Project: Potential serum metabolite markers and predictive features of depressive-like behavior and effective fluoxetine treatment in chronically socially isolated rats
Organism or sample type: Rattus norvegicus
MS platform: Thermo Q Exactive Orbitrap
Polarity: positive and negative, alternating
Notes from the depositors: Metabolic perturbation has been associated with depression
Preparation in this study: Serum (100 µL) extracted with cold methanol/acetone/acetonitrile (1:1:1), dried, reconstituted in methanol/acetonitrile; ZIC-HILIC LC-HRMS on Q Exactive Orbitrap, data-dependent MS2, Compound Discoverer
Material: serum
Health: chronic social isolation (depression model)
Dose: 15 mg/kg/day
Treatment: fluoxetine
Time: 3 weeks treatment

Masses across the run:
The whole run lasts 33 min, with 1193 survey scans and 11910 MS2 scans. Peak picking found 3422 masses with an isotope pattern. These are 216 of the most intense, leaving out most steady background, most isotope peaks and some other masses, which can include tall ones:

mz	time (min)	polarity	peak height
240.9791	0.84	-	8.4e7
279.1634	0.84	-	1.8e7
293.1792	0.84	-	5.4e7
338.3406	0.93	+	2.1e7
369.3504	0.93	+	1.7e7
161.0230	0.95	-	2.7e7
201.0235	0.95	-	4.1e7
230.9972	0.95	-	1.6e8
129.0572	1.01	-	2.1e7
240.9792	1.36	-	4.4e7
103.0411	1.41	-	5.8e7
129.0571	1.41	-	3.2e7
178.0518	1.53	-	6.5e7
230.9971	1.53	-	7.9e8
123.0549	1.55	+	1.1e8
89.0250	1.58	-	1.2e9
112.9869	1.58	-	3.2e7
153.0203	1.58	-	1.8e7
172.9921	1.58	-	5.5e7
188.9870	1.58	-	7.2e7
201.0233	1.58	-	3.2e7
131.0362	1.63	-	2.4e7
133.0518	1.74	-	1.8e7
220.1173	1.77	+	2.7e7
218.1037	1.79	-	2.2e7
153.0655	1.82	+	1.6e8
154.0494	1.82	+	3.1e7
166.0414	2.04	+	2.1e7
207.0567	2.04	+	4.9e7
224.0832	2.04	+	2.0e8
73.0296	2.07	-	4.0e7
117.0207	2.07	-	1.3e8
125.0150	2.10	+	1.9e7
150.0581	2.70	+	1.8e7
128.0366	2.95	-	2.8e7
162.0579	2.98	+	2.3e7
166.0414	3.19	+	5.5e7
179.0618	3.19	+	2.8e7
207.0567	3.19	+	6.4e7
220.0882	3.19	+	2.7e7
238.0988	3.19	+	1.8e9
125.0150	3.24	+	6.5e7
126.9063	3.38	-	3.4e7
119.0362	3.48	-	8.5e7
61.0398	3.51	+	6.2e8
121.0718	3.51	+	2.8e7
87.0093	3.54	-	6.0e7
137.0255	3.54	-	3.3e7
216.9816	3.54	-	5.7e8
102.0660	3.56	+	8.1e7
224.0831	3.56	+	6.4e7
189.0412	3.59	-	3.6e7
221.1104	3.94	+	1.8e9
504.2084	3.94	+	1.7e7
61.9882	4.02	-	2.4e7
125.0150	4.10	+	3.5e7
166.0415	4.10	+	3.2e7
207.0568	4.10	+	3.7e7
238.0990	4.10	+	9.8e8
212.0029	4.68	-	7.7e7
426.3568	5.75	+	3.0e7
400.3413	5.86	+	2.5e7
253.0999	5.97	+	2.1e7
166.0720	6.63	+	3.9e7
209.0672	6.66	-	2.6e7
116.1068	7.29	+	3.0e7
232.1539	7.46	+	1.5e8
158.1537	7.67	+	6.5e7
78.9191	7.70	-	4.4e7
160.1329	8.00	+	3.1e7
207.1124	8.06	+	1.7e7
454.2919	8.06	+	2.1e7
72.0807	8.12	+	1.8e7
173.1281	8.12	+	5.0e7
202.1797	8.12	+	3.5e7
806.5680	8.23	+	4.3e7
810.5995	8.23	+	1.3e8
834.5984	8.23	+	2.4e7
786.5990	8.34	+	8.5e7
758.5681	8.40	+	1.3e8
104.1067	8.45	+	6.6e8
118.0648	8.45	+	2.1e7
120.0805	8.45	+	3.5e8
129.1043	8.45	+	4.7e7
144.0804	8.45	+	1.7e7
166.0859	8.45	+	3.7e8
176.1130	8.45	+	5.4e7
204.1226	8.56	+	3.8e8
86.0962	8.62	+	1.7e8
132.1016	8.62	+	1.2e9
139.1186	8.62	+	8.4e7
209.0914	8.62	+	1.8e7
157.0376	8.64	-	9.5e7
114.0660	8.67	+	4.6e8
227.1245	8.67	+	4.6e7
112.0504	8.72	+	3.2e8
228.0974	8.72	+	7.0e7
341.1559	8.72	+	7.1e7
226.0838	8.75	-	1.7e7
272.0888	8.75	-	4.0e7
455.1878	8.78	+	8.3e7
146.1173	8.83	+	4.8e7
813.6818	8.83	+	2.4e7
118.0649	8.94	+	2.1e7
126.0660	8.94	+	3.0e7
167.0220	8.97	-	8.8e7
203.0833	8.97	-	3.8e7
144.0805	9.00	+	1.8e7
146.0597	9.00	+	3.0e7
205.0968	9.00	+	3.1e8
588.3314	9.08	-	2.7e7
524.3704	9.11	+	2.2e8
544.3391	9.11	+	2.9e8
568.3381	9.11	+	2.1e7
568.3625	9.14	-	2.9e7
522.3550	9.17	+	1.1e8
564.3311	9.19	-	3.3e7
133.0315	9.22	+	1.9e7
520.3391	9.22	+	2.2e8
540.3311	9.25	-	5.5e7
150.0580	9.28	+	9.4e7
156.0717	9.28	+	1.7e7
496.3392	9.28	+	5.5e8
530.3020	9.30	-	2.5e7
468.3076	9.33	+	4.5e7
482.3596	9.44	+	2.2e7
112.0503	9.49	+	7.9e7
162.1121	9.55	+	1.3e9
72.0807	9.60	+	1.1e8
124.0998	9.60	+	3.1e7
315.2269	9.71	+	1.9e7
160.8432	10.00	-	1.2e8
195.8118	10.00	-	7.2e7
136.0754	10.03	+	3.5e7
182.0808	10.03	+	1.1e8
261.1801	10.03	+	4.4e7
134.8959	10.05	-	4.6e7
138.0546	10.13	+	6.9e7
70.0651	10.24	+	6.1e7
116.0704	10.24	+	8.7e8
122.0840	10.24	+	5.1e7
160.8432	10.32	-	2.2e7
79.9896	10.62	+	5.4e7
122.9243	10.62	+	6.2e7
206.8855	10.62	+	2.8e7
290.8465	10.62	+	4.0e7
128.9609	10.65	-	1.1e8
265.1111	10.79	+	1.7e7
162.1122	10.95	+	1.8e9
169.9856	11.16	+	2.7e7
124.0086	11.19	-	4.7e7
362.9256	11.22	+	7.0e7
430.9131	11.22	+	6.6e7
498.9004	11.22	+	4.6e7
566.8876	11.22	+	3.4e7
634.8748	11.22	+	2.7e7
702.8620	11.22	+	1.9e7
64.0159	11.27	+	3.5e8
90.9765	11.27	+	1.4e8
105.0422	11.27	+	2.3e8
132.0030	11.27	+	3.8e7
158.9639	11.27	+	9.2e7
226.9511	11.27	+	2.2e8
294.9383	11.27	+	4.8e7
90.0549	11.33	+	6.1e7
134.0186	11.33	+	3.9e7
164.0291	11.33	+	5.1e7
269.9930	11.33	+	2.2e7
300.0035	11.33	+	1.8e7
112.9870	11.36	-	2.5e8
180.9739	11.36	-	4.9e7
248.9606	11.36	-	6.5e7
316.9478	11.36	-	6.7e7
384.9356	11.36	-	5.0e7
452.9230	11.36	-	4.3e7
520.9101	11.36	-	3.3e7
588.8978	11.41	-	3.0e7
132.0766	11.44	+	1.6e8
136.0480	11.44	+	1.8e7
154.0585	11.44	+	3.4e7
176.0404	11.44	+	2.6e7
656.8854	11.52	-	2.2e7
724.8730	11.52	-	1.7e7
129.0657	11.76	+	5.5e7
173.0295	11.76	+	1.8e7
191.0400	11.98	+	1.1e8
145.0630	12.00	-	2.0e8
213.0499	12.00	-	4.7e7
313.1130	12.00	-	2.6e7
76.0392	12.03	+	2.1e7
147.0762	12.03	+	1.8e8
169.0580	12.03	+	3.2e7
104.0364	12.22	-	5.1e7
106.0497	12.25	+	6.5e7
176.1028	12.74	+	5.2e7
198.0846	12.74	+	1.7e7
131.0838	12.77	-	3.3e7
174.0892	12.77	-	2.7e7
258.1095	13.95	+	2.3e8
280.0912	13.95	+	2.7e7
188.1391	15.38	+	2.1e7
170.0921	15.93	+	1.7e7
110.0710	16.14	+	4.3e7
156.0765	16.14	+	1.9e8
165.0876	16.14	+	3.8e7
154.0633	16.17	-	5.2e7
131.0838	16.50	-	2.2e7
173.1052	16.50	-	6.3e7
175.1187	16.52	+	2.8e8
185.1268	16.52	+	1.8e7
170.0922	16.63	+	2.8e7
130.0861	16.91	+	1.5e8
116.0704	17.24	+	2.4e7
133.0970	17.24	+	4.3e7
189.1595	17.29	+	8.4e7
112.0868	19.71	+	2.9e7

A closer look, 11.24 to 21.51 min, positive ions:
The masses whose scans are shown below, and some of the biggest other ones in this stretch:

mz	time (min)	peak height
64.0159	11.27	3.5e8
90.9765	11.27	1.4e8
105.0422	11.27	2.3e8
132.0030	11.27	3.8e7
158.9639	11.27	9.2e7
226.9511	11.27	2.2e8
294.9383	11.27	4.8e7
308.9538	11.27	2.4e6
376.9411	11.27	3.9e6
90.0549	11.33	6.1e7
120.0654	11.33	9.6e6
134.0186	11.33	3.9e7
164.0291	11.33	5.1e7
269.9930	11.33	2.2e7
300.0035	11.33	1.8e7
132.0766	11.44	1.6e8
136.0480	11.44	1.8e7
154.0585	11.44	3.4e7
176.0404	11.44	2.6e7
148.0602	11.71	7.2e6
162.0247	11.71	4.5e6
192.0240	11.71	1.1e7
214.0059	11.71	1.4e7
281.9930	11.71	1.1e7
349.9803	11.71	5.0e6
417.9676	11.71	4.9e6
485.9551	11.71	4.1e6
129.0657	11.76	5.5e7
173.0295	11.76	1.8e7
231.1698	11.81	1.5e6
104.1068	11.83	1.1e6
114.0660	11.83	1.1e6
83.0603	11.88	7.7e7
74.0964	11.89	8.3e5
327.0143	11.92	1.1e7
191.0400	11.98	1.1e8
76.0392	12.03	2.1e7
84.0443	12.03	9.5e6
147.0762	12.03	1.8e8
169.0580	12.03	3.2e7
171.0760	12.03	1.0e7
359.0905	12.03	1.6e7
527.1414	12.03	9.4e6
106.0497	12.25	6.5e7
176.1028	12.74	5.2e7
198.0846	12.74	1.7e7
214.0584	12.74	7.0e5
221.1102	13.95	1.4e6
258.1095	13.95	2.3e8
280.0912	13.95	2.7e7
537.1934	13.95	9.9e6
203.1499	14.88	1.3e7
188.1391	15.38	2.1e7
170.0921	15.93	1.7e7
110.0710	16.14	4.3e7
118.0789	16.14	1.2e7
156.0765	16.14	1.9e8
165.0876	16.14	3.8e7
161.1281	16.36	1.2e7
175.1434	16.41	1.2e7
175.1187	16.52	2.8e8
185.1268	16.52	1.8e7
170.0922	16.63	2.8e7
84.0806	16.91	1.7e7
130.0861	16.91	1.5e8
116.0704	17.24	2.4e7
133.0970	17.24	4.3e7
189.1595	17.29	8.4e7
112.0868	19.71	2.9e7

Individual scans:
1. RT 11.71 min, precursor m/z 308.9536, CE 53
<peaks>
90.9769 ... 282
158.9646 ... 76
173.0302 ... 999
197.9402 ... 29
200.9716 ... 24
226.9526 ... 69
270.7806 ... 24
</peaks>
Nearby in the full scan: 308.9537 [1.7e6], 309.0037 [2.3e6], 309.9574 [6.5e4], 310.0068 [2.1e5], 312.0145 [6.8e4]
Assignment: Reads as inorganic or metal-containing ion. This scan alone may not settle the call. Confidence 0.78. The spectrum may be mixed.

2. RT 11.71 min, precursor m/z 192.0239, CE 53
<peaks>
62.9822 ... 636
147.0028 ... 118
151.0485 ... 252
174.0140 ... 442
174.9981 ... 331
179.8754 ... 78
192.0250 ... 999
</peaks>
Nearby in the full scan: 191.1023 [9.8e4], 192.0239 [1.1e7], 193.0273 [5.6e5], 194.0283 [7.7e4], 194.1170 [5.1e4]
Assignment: Losses from the precursor: NH3 to 174.9981, H2O to 174.0140, CH3NO to 147.0028, C5H7NO3 to 62.9822.

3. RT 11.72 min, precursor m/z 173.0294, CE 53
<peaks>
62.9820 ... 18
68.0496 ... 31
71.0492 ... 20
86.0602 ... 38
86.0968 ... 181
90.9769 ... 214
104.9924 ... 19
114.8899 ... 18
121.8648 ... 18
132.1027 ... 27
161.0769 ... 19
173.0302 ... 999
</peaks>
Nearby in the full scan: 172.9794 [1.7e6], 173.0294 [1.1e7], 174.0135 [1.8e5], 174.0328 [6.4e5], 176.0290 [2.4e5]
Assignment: Not annotated.

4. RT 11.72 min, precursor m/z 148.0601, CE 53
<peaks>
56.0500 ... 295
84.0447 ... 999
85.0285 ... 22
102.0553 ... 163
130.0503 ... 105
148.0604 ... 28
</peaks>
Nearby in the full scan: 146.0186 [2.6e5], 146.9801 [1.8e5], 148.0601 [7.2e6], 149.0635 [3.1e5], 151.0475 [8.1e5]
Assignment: glutamic acid, NC(CCC(=O)O)C(=O)O; C5H9NO4, [M+H]+. No standard was run. Confidence 0.92.
Chance of each structure for C5H9NO4 [M+H]+:
glutamic acid, NC(CCC(=O)O)C(=O)O, p=0.92
other, p=0.08
Peak formulas, by exact mass:
148.0604 C5H10NO4+ precursor
130.0503 C5H8NO3+ (H2O lost)
102.0553 C4H8NO2+ (CH2O2 lost)
84.0447 C4H6NO+ (CH2O2 + H2O lost)
56.0500 C3H6N+ (C2H4O4 lost)

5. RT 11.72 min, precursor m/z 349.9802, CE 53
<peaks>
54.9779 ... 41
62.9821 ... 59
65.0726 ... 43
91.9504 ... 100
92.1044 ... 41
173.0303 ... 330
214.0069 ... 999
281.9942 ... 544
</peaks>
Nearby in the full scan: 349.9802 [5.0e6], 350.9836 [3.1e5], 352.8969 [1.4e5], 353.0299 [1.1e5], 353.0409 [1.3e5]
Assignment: Likely salt cluster ion: C7H9NO8Na5+. Confidence 0.75.

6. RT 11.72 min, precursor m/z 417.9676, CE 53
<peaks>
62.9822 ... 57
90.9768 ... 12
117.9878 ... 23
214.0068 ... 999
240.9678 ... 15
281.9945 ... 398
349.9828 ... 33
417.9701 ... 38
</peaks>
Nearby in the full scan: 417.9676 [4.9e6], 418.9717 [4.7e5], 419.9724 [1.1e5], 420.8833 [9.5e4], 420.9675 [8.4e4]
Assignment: Likely salt cluster ion: C8H10NO10Na6+. Confidence 0.93.

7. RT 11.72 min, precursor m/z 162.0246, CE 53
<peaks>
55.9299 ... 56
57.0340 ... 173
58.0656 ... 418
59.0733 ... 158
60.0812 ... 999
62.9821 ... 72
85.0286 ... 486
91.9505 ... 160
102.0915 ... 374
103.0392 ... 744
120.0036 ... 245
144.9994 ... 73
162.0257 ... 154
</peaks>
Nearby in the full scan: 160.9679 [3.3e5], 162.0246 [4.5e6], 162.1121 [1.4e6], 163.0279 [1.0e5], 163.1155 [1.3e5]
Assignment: Unassigned.

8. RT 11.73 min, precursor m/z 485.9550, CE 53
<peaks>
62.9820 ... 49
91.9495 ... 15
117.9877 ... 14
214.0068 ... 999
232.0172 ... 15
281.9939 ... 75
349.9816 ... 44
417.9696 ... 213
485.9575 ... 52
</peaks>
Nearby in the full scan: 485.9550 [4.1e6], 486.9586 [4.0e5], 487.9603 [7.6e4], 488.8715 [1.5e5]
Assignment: Likely salt cluster ion: C9H11NO12Na7+. Confidence 0.78.

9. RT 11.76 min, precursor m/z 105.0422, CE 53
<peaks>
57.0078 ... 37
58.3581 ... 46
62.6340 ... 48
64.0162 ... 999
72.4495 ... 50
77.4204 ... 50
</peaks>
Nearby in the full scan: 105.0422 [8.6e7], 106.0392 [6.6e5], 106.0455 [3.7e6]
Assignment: Ion formula C4H6N2Na+; adduct and structure open. Confidence 0.98. Likely class: Azoles. This ion alone may not settle the call.
Peak formulas, by exact mass:
64.0162 C2H3NNa+ (C2H3N lost)

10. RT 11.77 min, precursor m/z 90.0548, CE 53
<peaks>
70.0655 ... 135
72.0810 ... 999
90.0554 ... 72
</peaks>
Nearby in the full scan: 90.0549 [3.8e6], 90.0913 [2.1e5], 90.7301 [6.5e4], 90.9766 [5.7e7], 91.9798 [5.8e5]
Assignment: Ion formula C3H8NO2+; adduct and structure open. Some main peaks are unassigned, so the spectrum may be mixed.

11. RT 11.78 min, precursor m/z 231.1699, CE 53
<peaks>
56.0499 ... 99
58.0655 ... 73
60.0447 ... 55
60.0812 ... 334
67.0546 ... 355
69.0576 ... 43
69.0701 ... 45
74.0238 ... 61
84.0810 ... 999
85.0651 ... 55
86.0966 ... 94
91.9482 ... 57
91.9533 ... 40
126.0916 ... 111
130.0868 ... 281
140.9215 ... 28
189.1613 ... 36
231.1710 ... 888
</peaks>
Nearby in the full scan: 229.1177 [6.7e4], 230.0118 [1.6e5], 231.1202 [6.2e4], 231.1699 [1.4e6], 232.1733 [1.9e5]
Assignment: Likely (5-acetamido-5-carboxypentyl)-trimethylazanium, CC(=O)NC(CCCC[N+](C)(C)C)C(=O)O (C11H23N2O3, [M]+). Confidence 0.76.
Chance of each structure for C11H23N2O3 [M]+:
(5-acetamido-5-carboxypentyl)-trimethylazanium, CC(=O)NC(CCCC[N+](C)(C)C)C(=O)O, p=0.76
other, p=0.24
Peak formulas, by exact mass:
231.1710 C11H23N2O3+ precursor
130.0868 C6H12NO2+ (C5H11NO lost)
126.0916 C7H12NO+ (C4H11NO2 lost)
86.0966 C5H12N+ (C6H11NO3 lost)
85.0651 C5H9O+ (C6H14N2O2 lost)
84.0810 C5H10N+ (C6H13NO3 lost)
74.0238 C2H4NO2+ (C9H19NO lost)
69.0701 C5H9+ (C6H14N2O3 lost)
67.0546 C5H7+ (C6H16N2O3 lost)
60.0812 C3H10N+ protonated trimethylamine
60.0447 C2H6NO+ (C9H17NO2 lost)
58.0655 C3H8N+ dimethyliminium
56.0499 C3H6N+ (C8H17NO3 lost)

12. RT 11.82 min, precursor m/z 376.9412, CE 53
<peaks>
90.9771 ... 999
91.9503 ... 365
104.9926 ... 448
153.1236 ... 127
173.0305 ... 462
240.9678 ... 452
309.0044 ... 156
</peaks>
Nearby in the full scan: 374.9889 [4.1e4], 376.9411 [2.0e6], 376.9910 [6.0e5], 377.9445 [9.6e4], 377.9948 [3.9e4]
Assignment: Likely salt cluster ion: C6H7O10Na6+. Confidence 0.82.

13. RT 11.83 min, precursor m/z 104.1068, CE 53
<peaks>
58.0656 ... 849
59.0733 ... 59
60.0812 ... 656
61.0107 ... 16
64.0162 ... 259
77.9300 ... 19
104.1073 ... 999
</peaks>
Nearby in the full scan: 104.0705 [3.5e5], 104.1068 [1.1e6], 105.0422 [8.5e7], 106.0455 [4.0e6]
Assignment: Likely Choline, C[N+](C)(C)CCO (C5H14NO, [M]+). Confidence 0.72.
Chance of each structure for C5H14NO [M]+:
Choline, C[N+](C)(C)CCO, p=0.72
other, p=0.28
Peak formulas, by exact mass:
104.1073 C5H14NO+ precursor
60.0812 C3H10N+ protonated trimethylamine
58.0656 C3H8N+ dimethyliminium

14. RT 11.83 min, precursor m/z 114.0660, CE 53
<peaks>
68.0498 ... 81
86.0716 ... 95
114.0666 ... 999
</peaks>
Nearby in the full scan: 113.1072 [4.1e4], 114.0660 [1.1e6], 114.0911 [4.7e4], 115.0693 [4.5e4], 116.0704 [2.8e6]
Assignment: Ion C4H8N3O+, likely [M+H]+ of C4H7N3O; structure open. This scan alone may not settle the call. Confidence 0.85.
Chance of each structure:
Creatinine, CN1CC(=O)NC1=N as [M+H]+, p=0.44
Creatine, CN(CC(=O)O)C(=N)N as [M+H-H2O]+, p=0.04
other, p=0.52
Peak formulas, by exact mass:
114.0666 C4H8N3O+ precursor
86.0716 C3H8N3+ (CO lost)

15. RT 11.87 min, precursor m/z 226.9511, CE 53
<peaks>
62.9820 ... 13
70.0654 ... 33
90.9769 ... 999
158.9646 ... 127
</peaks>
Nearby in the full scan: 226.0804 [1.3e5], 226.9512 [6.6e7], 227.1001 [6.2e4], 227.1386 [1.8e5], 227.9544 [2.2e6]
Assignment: Reads as salt cluster ion. Confidence 0.97.

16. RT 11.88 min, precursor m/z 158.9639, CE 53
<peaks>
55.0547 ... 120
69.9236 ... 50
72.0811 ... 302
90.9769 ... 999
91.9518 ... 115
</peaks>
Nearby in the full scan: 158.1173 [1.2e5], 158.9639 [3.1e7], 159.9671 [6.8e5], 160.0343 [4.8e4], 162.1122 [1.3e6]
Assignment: Reads as salt cluster ion. Confidence 0.65.

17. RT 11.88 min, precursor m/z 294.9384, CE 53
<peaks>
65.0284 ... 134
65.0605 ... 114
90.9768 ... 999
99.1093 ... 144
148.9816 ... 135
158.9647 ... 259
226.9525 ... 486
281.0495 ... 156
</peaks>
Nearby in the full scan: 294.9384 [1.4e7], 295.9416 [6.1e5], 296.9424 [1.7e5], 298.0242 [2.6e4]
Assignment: Reads as salt cluster ion. Confidence 0.80.

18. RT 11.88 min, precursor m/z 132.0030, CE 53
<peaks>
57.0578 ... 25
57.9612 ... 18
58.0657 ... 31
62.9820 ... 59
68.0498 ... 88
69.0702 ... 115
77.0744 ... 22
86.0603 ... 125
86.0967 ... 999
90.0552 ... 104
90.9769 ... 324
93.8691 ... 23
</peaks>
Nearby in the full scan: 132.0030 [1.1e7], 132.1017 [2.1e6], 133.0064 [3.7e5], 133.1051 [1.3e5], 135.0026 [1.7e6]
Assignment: Unknown.

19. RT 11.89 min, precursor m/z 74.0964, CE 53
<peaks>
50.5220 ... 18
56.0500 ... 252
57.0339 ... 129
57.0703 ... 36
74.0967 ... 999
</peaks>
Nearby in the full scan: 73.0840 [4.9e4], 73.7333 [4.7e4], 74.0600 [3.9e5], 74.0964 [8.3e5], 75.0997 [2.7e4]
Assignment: Ion formula probably C4H12N+.

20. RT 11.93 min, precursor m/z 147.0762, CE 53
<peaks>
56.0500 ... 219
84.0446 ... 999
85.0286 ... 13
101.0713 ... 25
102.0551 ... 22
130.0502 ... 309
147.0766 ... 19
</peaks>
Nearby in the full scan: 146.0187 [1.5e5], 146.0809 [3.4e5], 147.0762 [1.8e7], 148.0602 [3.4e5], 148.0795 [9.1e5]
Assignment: Putatively Glutamine (C5H10N2O3, [M+H]+): NC(=O)CCC(N)C(=O)O.
Peak formulas, by exact mass:
147.0766 C5H11N2O3+ precursor
130.0502 C5H8NO3+ (NH3 lost)
102.0551 C4H8NO2+ (CH3NO lost)
101.0713 C4H9N2O+ (CH2O2 lost)
85.0286 C4H5O2+ (CH6N2O lost)
84.0446 C4H6NO+ (CH5NO2 lost)
56.0500 C3H6N+ (C2H5NO3 lost)

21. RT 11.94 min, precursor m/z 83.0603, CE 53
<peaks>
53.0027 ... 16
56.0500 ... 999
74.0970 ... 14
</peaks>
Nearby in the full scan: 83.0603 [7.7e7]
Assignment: Ion C4H7N2+, likely [M+H]+ of C4H6N2; structure open. Confidence 0.77.
Chance of each structure for C4H6N2 [M+H]+:
Fomepizole, Cc1cn[nH]c1, p=0.37
1-Methylimidazole, Cn1ccnc1, p=0.13
4-methylimidazole, Cc1cnc[nH]1, p=0.05
other, p=0.45
Peak formulas, by exact mass:
56.0500 C3H6N+ (HCN lost)

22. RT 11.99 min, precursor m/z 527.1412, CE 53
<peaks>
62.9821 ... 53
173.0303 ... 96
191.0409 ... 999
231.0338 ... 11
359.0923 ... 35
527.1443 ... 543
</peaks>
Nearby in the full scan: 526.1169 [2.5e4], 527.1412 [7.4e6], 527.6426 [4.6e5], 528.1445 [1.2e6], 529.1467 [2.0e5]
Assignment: Ranked ion formulas (unconfirmed): C27H24N2NaO8+, score 0.23.

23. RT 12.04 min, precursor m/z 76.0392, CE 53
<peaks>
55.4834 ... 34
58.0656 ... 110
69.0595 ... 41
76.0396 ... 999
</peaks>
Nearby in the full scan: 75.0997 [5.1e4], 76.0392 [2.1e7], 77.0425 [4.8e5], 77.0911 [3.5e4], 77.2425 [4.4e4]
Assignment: Ion formula probably C2H6NO2+. This scan alone may not settle the call.

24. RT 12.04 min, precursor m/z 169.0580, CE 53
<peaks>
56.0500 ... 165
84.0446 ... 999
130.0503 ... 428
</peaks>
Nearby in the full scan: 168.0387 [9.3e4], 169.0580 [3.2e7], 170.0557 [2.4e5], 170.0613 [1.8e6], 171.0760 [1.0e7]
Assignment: Comes out with scan 20, and the two masses fit one molecule, C5H10N2O3, as [M+H]+ there and [M+Na]+ here. That would make the ion C5H10N2NaO3+.
Chance of each structure for C5H10N2O3 [M+Na]+:
Glutamine, NC(=O)CCC(N)C(=O)O, p=0.19
other, p=0.81
Peak formulas, by exact mass:
130.0503 C5H8NO3+ (H2NNa lost)
84.0446 C4H6NO+ (CH4NNaO2 lost)
56.0500 C3H6N+ (C2H4NNaO3 lost)

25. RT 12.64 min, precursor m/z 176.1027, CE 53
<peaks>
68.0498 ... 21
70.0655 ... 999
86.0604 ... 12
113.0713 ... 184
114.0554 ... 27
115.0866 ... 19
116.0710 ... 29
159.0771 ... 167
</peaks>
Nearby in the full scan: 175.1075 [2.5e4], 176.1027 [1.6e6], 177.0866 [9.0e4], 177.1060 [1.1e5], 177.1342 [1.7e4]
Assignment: C6H13N3O3, seen as [M+H]+. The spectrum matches Citrulline, N=C(O)NCCCC(N)C(=O)O (MSI level 2).
Peak formulas, by exact mass:
159.0771 C6H11N2O3+ (NH3 lost)
116.0710 C5H10NO2+ (CH4N2O lost)
115.0866 C5H11N2O+ (CH3NO2 lost)
114.0554 C5H8NO2+ (CH6N2O lost)
113.0713 C5H9N2O+ (CH5NO2 lost)
86.0604 C4H8NO+ (C2H6N2O2 lost)
70.0655 C4H8N+ (C2H6N2O3 lost)
68.0498 C4H6N+ (C2H8N2O3 lost)

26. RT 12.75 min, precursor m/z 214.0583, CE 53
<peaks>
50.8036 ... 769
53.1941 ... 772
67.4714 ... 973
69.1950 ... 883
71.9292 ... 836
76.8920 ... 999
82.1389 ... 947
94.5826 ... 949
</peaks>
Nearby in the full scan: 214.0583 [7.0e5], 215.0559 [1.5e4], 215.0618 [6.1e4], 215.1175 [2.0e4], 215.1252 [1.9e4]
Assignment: Comes out with scan 25, and together they fit one molecule, C6H13N3O3, as [M+H]+ there and [M+K]+ here. The ion is then C6H13KN3O3+.

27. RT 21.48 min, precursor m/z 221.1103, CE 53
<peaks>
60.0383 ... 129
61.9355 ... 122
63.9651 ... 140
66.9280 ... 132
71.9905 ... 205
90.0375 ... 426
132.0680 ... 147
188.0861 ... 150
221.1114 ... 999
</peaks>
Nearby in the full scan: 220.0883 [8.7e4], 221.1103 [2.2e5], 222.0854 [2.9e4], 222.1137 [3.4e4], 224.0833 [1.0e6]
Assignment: [M+H]+ of C12H16N2S; best candidate, uncertain: Xylazine, Cc1cccc(C)c1NC1=NCCCS1. Confidence 0.64.
Chance of each structure for C12H16N2S [M+H]+:
Xylazine, Cc1cccc(C)c1NC1=NCCCS1, p=0.64
other, p=0.36
Peak formulas, by exact mass:
221.1114 C12H17N2S+ precursor
132.0680 C8H8N2+•
90.0375 C3H8NS+ (C9H9N lost)
71.9905 C2H2NS+ (C10H15N lost)

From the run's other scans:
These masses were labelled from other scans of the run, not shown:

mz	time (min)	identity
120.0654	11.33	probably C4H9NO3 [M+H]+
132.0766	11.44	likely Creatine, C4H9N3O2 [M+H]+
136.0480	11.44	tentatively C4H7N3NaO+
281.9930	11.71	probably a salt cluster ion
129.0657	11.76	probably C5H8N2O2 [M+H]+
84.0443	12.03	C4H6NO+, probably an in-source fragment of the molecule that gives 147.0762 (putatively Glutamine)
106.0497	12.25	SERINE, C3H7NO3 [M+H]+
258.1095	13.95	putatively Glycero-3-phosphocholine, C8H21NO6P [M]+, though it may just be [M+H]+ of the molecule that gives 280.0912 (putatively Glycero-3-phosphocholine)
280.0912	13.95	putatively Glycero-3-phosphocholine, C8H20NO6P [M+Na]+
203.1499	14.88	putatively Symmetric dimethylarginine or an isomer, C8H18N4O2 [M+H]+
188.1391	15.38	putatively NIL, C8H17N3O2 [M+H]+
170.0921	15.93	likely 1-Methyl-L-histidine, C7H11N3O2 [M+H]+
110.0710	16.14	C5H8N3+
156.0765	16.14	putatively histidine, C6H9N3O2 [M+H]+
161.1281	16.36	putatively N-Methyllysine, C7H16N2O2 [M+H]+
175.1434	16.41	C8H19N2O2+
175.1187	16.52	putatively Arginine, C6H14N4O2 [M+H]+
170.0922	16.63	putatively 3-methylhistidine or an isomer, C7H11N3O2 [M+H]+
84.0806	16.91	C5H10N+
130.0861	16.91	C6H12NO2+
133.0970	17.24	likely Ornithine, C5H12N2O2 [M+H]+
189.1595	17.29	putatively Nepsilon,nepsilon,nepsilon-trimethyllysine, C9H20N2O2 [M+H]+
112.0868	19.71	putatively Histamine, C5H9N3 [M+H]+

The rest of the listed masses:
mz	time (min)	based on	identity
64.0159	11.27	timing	probably an in-source fragment of the molecule that gives 105.0422 (C4H6N2Na+)
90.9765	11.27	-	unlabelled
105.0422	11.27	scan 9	probably C4H6N2Na+
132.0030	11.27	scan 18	unlabelled
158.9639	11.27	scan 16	probably a salt cluster ion
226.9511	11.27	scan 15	probably a salt cluster ion
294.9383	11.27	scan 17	probably a salt cluster ion
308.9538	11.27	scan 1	probably an inorganic or metal-containing ion
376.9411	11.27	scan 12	probably a salt cluster ion
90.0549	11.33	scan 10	probably C3H8NO2+ (the spectrum may be mixed)
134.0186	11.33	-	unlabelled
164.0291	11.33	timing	probably [M+2Na-H]+ of the molecule that gives 120.0654 (C4H9NO3)
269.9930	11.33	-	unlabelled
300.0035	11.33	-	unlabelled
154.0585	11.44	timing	probably [M+Na]+ of the molecule that gives 132.0766 (likely Creatine)
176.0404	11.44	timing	probably [M+2Na-H]+ of the molecule that gives 132.0766 (likely Creatine)
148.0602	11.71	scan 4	glutamic acid, C5H9NO4 [M+H]+
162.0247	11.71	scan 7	unlabelled
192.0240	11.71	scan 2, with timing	probably [M+2Na-H]+ of the molecule that gives 148.0602 (glutamic acid)
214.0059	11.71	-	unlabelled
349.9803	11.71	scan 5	probably a salt cluster ion
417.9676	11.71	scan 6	probably a salt cluster ion
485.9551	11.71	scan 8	probably a salt cluster ion
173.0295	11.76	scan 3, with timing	probably [M+2Na-H]+ of the molecule that gives 129.0657 (C5H8N2O2)
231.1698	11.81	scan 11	likely (5-acetamido-5-carboxypentyl)-trimethylazanium, C11H23N2O3 [M]+
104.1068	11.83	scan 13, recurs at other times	likely Choline, C5H14NO [M]+ (perhaps background, or a peak's tail)
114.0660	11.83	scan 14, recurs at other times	probably C4H7N3O [M+H]+ (perhaps background, or a peak's tail)
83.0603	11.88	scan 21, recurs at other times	probably C4H6N2 [M+H]+ (perhaps background, or a peak's tail)
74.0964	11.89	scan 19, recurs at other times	tentatively C4H12N+ (perhaps background, or a peak's tail)
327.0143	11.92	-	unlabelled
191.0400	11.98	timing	probably [M+2Na-H]+ of the molecule that gives 147.0762 (putatively Glutamine)
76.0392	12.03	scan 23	tentatively C2H6NO2+
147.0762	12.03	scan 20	putatively Glutamine, C5H10N2O3 [M+H]+
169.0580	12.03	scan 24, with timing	probably [M+Na]+ of the molecule that gives 147.0762 (putatively Glutamine)
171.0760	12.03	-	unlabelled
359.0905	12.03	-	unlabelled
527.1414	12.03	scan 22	unlabelled
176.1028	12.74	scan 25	putatively Citrulline, C6H13N3O3 [M+H]+
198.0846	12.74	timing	probably [M+Na]+ of the molecule that gives 176.1028 (putatively Citrulline)
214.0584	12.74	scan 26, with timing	probably [M+K]+ of the molecule that gives 176.1028 (putatively Citrulline)
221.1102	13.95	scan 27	tentatively Xylazine, C12H16N2S [M+H]+
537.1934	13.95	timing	probably [2M+Na]+ of the molecule that gives 280.0912 (putatively Glycero-3-phosphocholine)
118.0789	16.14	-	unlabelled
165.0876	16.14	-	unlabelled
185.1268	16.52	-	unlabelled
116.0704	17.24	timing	probably [M+H-NH3]+ of the molecule that gives 133.0970 (likely Ornithine)

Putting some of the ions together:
- At 11.33 min, 2 masses probably come from one molecule, C4H9NO3: 120.0654 [M+H]+ and 164.0291 [M+2Na-H]+.
- At 11.44 min, 3 masses probably come from one molecule, likely Creatine (C4H9N3O2): 132.0766 [M+H]+, 154.0585 [M+Na]+ and 176.0404 [M+2Na-H]+.
- At 11.71 min, 2 masses probably come from one molecule, glutamic acid (C5H9NO4): 148.0602 [M+H]+ and 192.0240 [M+2Na-H]+.
- At 11.76 min, 2 masses probably come from one molecule, C5H8N2O2: 129.0657 [M+H]+ and 173.0295 [M+2Na-H]+.
- At 12.03 min, 4 masses probably come from one molecule, putatively Glutamine (C5H10N2O3): 147.0762 [M+H]+, 169.0580 [M+Na]+, 191.0400 [M+2Na-H]+ and 84.0443 fragment.
- At 12.74 min, 3 masses probably come from one molecule, putatively Citrulline (C6H13N3O3): 176.1028 [M+H]+, 198.0846 [M+Na]+ and 214.0584 [M+K]+.
- At 13.95 min, 2 masses probably come from one molecule, putatively Glycero-3-phosphocholine (C8H20NO6P): 280.0912 [M+Na]+ and 537.1934 [2M+Na]+.
- At 17.24 min, 2 masses probably come from one molecule, likely Ornithine (C5H12N2O2): 133.0970 [M+H]+ and 116.0704 [M+H-NH3]+.